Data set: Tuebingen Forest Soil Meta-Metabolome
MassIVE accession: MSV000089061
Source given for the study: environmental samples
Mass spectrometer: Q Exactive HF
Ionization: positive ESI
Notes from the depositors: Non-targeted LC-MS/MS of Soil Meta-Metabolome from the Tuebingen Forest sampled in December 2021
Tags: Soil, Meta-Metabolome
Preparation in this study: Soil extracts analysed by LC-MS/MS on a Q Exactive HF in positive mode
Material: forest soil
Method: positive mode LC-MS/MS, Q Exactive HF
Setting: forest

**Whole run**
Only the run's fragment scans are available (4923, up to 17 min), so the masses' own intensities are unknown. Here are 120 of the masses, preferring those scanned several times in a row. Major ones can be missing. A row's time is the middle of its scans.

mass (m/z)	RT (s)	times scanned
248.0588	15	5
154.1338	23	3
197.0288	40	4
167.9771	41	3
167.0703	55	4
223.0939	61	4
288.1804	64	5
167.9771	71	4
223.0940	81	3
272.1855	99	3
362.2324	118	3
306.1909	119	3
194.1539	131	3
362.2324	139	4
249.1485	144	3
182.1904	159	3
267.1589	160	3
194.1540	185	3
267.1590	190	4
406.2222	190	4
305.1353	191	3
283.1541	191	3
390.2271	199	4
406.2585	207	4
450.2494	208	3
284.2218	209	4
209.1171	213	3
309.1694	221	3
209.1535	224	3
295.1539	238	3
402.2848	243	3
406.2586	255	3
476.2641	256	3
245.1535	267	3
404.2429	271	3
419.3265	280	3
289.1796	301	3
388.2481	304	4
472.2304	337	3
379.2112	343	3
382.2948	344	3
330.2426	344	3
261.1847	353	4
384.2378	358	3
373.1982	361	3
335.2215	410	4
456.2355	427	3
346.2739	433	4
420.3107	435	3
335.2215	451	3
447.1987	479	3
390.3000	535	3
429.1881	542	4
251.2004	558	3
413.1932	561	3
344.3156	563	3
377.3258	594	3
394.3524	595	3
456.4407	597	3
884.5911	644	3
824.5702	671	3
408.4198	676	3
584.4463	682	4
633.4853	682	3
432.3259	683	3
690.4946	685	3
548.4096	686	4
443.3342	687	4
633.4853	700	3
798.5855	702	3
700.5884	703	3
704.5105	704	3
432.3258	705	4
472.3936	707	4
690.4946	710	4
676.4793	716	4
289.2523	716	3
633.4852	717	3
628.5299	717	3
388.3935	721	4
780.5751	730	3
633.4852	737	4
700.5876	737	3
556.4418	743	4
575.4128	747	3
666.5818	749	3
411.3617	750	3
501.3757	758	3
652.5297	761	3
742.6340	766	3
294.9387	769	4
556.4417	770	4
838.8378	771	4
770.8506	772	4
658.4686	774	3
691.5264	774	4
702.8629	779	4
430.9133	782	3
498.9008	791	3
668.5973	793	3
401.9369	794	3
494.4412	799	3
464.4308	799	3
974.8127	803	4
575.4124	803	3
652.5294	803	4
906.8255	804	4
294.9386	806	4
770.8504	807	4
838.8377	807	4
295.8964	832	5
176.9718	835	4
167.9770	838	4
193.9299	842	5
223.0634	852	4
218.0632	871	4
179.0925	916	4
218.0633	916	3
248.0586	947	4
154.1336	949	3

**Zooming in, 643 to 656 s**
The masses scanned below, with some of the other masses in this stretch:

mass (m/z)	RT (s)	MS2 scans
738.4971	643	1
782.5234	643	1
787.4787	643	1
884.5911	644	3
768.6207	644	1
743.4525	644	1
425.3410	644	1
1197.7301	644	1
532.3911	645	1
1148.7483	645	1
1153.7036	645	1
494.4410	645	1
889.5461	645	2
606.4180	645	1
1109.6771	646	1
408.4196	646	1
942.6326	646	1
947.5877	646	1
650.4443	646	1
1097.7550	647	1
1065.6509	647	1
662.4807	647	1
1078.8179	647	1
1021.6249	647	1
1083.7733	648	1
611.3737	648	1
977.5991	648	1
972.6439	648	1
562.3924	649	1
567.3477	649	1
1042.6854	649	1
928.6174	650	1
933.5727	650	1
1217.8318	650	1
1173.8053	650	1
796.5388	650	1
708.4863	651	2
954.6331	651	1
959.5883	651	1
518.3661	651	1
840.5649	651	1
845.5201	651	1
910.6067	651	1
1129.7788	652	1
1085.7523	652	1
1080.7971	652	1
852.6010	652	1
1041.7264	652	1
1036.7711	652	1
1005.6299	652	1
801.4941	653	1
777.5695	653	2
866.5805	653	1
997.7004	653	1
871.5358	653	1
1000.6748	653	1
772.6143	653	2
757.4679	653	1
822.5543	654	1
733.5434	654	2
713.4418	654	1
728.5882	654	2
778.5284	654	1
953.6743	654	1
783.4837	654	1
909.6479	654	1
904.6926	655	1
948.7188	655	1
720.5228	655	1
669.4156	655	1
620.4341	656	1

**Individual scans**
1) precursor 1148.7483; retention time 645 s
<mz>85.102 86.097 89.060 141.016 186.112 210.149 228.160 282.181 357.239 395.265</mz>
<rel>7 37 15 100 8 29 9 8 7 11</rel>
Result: Best ion formula, uncertain: C52H99N15NaO12+. Estimated probability 0.58.
Peak assignments: 85.102 = C6H13+; 86.097 = C5H12N+; 186.112 = C9H16NO3+; 210.149 = C12H20NO2+; 228.160 = C12H22NO3+; 282.181 = C14H24N3O3+

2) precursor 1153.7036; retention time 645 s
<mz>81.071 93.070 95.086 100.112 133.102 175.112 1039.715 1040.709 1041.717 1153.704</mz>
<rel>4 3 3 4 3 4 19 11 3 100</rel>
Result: Fragments with one fitting formula: 100.112 C6H14N+, 93.070 C7H9+. No formula scored well. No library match.

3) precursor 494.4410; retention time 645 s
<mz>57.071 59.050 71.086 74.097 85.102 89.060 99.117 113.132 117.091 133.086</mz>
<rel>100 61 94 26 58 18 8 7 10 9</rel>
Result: The ion is C27H60NO6+. Estimated probability 0.99. Class: Organooxygen compounds.
Peak assignments: 57.071 = C4H9+; 59.050 = C3H7O+; 71.086 = C5H11+; 85.102 = C6H13+; 99.117 = C7H15+; 113.132 = C8H17+; 117.091 = C6H13O2+

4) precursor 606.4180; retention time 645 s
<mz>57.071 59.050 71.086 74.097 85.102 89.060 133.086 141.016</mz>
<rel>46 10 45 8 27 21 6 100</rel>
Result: Fragments with one fitting formula: 89.060 C4H9O2+, 85.102 C6H13+, 74.097 C4H12N+, 71.086 C5H11+. No formula scored well. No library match.

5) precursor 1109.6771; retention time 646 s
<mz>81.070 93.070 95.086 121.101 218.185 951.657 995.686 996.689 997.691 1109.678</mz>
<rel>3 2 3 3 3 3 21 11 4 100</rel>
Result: Fragments with one fitting formula: 95.086 C7H11+, 93.070 C7H9+, 81.070 C6H9+. No formula scored well. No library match.

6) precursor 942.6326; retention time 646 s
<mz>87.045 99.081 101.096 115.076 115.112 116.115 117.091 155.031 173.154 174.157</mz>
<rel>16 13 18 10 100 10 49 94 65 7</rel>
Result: Fragments with one fitting formula: 173.154 C10H21O2+, 117.091 C6H13O2+, 115.112 C7H15O+, 115.076 C6H11O2+, 101.096 C6H13O+, 99.081 C6H11O+, 87.045 C4H7O2+. No formula scored well. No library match.

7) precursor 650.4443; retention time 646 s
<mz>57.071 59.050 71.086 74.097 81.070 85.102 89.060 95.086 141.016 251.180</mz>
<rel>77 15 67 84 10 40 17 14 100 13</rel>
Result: Fragments with one fitting formula: 95.086 C7H11+, 89.060 C4H9O2+, 85.102 C6H13+, 81.070 C6H9+, 74.097 C4H12N+. No formula scored well. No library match.

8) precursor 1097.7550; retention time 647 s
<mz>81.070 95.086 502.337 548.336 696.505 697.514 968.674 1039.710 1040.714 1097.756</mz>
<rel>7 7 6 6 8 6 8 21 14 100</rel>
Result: C57H102N8NaO11+; most likely C57H102N8O11 as [M+Na]+. No structure assigned. This ion alone may not settle the call. Estimated probability 0.80.
Peak assignments: 81.070 = C6H9+; 95.086 = C7H11+; 1040.714 = C55H97N6NaO11+•; 1097.756 = precursor

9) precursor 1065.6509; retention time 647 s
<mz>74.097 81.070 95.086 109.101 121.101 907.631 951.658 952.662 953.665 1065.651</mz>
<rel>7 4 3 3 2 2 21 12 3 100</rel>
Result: Fragments with one fitting formula: 109.101 C8H13+, 95.086 C7H11+, 81.070 C6H9+, 74.097 C4H12N+. No formula scored well. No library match.

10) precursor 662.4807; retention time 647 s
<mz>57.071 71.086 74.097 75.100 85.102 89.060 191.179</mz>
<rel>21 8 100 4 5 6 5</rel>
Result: Best ion formula, uncertain: C33H69NNaO10+. This ion alone may not settle the call. Estimated probability 0.54.
Peak assignments: 57.071 = C4H9+; 71.086 = C5H11+; 74.097 = C4H12N+; 85.102 = C6H13+; 89.060 = C4H9O2+; 191.179 = C14H23+

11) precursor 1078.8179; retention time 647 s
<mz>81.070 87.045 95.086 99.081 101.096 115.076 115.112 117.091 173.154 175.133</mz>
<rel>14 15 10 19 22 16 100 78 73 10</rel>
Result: Fragments with one fitting formula: 173.154 C10H21O2+, 117.091 C6H13O2+, 115.112 C7H15O+, 115.076 C6H11O2+, 101.096 C6H13O+, 99.081 C6H11O+, 95.086 C7H11+, 87.045 C4H7O2+, 81.070 C6H9+. No formula scored well. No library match.

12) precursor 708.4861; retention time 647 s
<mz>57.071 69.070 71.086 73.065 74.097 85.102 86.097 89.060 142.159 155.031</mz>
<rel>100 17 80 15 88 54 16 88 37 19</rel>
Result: Fragments with one fitting formula: 142.159 C9H20N+, 89.060 C4H9O2+, 86.097 C5H12N+, 85.102 C6H13+, 74.097 C4H12N+, 71.086 C5H11+, 69.070 C5H9+. No formula scored well. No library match.

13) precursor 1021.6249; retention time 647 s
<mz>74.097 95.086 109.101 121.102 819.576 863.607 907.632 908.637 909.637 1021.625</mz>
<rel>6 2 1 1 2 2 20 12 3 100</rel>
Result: Fragments with one fitting formula: 109.101 C8H13+, 95.086 C7H11+, 74.097 C4H12N+. No formula scored well. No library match.

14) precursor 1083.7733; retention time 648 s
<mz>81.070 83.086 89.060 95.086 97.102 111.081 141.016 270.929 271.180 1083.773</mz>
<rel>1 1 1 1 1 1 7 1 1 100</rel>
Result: Fragments with one fitting formula: 111.081 C7H11O+, 97.102 C7H13+, 95.086 C7H11+, 89.060 C4H9O2+, 83.086 C6H11+, 81.070 C6H9+. No formula scored well. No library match.

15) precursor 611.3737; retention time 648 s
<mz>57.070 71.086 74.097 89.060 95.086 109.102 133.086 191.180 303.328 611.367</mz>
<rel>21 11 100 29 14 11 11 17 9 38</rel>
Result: Fragments with one fitting formula: 109.102 C8H13+, 95.086 C7H11+, 89.060 C4H9O2+, 74.097 C4H12N+. No formula scored well. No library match.

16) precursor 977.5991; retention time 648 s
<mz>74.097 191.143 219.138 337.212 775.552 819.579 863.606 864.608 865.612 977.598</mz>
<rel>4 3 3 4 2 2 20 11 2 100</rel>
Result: Fragments with one fitting formula: 74.097 C4H12N+. No formula scored well. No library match.

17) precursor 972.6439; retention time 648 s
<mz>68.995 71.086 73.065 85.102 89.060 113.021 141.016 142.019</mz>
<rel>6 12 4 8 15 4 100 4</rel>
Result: Fragments with one fitting formula: 89.060 C4H9O2+, 85.102 C6H13+. No formula scored well. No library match.

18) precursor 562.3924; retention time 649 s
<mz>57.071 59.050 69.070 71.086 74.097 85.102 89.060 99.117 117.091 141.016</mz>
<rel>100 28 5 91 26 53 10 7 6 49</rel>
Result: Fragments with one fitting formula: 117.091 C6H13O2+, 99.117 C7H15+, 89.060 C4H9O2+, 85.102 C6H13+, 74.097 C4H12N+. No formula scored well. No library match.

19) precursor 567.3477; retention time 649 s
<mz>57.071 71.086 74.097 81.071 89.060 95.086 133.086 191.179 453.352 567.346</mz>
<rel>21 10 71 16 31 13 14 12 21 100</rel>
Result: Fragments with one fitting formula: 95.086 C7H11+, 89.060 C4H9O2+, 71.086 C5H11+. No formula scored well. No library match.

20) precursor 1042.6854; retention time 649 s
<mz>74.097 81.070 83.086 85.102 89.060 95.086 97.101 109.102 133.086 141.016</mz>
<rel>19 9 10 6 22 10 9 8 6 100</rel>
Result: Fragments with one fitting formula: 109.102 C8H13+, 97.101 C7H13+, 95.086 C7H11+, 89.060 C4H9O2+, 85.102 C6H13+, 83.086 C6H11+, 81.070 C6H9+, 74.097 C4H12N+. No formula scored well. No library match.

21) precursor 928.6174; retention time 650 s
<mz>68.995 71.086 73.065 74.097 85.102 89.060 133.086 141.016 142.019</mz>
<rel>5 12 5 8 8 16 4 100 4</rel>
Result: Fragments with one fitting formula: 89.060 C4H9O2+, 85.102 C6H13+, 74.097 C4H12N+. No formula scored well. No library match.

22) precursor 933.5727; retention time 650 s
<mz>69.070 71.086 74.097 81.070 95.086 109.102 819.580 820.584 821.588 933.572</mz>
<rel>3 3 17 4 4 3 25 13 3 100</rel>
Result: Fragments with one fitting formula: 109.102 C8H13+, 95.086 C7H11+, 81.070 C6H9+, 74.097 C4H12N+. No formula scored well. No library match.

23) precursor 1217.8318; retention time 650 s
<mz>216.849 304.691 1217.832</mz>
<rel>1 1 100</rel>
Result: Best ion formula, uncertain: C60H122NaO22+. This ion alone may not settle the call.

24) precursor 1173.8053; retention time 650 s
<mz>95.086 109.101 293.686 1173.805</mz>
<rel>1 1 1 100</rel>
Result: C58H118NaO21+; most likely C58H118O21 as [M+Na]+. No structure assigned. This ion alone may not settle the call. Estimated probability 0.73.
Peak assignments: 95.086 = C7H11+; 109.101 = C8H13+; 1173.805 = precursor

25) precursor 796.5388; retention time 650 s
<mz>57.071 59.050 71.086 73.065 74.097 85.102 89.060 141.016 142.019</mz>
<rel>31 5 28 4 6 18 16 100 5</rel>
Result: Fragments with one fitting formula: 89.060 C4H9O2+, 85.102 C6H13+, 74.097 C4H12N+. No formula scored well. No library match.

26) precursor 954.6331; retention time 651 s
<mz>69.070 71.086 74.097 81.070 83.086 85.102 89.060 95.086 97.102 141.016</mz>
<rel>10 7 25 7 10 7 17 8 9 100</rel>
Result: Fragments with one fitting formula: 97.102 C7H13+, 95.086 C7H11+, 89.060 C4H9O2+, 85.102 C6H13+, 83.086 C6H11+, 81.070 C6H9+, 74.097 C4H12N+, 71.086 C5H11+, 69.070 C5H9+. No formula scored well. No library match.

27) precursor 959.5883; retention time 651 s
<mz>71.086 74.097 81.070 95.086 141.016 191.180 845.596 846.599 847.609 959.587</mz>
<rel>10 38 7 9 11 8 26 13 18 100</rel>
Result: Fragments with one fitting formula: 95.086 C7H11+, 81.070 C6H9+. No formula scored well. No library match.

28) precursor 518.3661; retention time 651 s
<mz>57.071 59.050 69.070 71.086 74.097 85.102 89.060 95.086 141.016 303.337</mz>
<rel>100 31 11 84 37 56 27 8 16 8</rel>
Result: Fragments with one fitting formula: 95.086 C7H11+, 89.060 C4H9O2+, 85.102 C6H13+, 74.097 C4H12N+, 71.086 C5H11+, 69.070 C5H9+. No formula scored well. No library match.

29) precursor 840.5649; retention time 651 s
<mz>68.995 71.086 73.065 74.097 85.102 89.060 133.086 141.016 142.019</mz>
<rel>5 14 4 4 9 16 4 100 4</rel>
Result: Fragments with one fitting formula: 89.060 C4H9O2+, 85.102 C6H13+, 71.086 C5H11+. No formula scored well. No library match.

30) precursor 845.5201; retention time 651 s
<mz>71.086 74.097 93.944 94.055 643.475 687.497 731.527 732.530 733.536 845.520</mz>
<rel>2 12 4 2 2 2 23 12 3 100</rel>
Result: Fragments with one fitting formula: 74.097 C4H12N+. No formula scored well. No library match.

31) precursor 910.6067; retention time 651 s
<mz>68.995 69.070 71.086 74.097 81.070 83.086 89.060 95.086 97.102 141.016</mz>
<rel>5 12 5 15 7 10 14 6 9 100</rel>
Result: Fragments with one fitting formula: 97.102 C7H13+, 95.086 C7H11+, 89.060 C4H9O2+, 83.086 C6H11+, 81.070 C6H9+, 74.097 C4H12N+. No formula scored well. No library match.

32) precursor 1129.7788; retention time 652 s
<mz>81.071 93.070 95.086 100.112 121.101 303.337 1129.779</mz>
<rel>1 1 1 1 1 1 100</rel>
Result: C56H114NaO20+; most likely C56H114O20 as [M+Na]+. No structure assigned. This ion alone may not settle the call. Estimated probability 0.73.
Peak assignments: 81.071 = C6H9+; 93.070 = C7H9+; 95.086 = C7H11+; 1129.779 = precursor

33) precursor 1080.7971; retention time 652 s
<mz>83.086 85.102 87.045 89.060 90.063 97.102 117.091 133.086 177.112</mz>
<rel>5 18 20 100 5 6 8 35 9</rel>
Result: C54H114NO19+; most likely C54H110O19 as [M+NH4]+. No structure assigned. Estimated probability 0.88. Class: Organooxygen compounds.
Peak assignments: 83.086 = C6H11+; 85.102 = C6H13+; 87.045 = C4H7O2+; 89.060 = C4H9O2+; 97.102 = C7H13+; 117.091 = C6H13O2+; 177.112 = C8H17O4+
Structure candidates for C54H110O19 [M+NH4]+, most likely first: 0.48 CCCCCCCCCCCCCCCCCCOCCOCCOCCOCCOCCOCCOCCOCCOCCOCCOCCOCCOCCOCCOCCOCCOCCOCCO; 0.52 not listed

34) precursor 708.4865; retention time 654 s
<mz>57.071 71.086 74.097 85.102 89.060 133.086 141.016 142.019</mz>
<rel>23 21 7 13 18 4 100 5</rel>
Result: Fragments with one fitting formula: 89.060 C4H9O2+, 85.102 C6H13+, 74.097 C4H12N+, 71.086 C5H11+. Formula candidates: C34H71NNaO12+ 0.09. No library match.

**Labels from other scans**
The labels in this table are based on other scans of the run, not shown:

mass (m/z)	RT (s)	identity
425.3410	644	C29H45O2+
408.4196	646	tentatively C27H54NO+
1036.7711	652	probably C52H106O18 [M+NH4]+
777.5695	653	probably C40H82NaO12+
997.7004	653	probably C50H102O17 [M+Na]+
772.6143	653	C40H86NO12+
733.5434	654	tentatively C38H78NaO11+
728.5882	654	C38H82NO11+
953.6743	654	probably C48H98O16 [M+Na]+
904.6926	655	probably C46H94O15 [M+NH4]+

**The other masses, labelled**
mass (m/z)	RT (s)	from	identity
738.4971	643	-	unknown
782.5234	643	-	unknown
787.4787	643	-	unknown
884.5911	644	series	likely a PEG-type polymer or detergent, one of a series 44.026 Da apart in neutral mass
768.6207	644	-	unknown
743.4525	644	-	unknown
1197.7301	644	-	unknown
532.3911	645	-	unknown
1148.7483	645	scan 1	tentatively C52H99N15NaO12+
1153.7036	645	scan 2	unknown
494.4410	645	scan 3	C27H60NO6+
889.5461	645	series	likely a PEG-type polymer or detergent, one of a series 44.026 Da apart in neutral mass
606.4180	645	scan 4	unknown
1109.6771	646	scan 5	unknown
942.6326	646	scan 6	unknown
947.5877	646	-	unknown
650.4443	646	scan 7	unknown
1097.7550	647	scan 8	probably C57H102N8O11 [M+Na]+
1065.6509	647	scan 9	unknown
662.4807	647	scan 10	tentatively C33H69NNaO10+
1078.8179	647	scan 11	unknown
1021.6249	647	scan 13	unknown
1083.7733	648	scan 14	unknown
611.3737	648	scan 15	unknown
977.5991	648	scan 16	unknown
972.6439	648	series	likely a PEG-type polymer or detergent, one of a series 44.026 Da apart in neutral mass
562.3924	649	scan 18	unknown
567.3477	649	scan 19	unknown
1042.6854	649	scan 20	unknown
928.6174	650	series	likely a PEG-type polymer or detergent, one of a series 44.026 Da apart in neutral mass
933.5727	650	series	likely a PEG-type polymer or detergent, one of a series 44.026 Da apart in neutral mass
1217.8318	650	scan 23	tentatively C60H122NaO22+
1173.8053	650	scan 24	probably C58H118O21 [M+Na]+
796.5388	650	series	likely a PEG-type polymer or detergent, one of a series 44.026 Da apart in neutral mass
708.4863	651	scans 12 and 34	unknown
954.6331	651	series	likely a PEG-type polymer or detergent, one of a series 44.026 Da apart in neutral mass
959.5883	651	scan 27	unknown
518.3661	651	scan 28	unknown
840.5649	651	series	likely a PEG-type polymer or detergent, one of a series 44.026 Da apart in neutral mass
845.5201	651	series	likely a PEG-type polymer or detergent, one of a series 44.026 Da apart in neutral mass
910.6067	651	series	likely a PEG-type polymer or detergent, one of a series 44.026 Da apart in neutral mass
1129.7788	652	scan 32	probably C56H114O20 [M+Na]+
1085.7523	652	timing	probably [M+Na]+ of the molecule that gives 1080.7971 (C54H110O19)
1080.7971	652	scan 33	probably C54H110O19 [M+NH4]+
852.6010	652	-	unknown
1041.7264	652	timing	probably [M+Na]+ of the molecule that gives 1036.7711 (C52H106O18)
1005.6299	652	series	likely a PEG-type polymer or detergent, one of a series 44.026 Da apart in neutral mass
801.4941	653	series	likely a PEG-type polymer or detergent, one of a series 44.026 Da apart in neutral mass
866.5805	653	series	likely a PEG-type polymer or detergent, one of a series 44.026 Da apart in neutral mass
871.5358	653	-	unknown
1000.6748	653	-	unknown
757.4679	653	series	likely a PEG-type polymer or detergent, one of a series 44.026 Da apart in neutral mass
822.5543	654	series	likely a PEG-type polymer or detergent, one of a series 44.026 Da apart in neutral mass
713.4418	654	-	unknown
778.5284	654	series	likely a PEG-type polymer or detergent, one of a series 44.026 Da apart in neutral mass
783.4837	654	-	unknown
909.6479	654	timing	probably [M+Na]+ of the molecule that gives 904.6926 (C46H94O15)
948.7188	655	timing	probably [M+NH4]+ of the molecule that gives 953.6743 (C48H98O16)
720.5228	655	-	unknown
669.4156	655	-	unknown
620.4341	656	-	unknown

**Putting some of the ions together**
- At 652 s, 2 masses probably come from one molecule, C54H110O19: 1080.7971 [M+NH4]+ and 1085.7523 [M+Na]+.
- At 652 s, 2 masses probably come from one molecule, C52H106O18: 1036.7711 [M+NH4]+ and 1041.7264 [M+Na]+.
- At 654 s, 2 masses probably come from one molecule, C48H98O16: 953.6743 [M+Na]+ and 948.7188 [M+NH4]+.
- At 655 s, 2 masses probably come from one molecule, C46H94O15: 904.6926 [M+NH4]+ and 909.6479 [M+Na]+.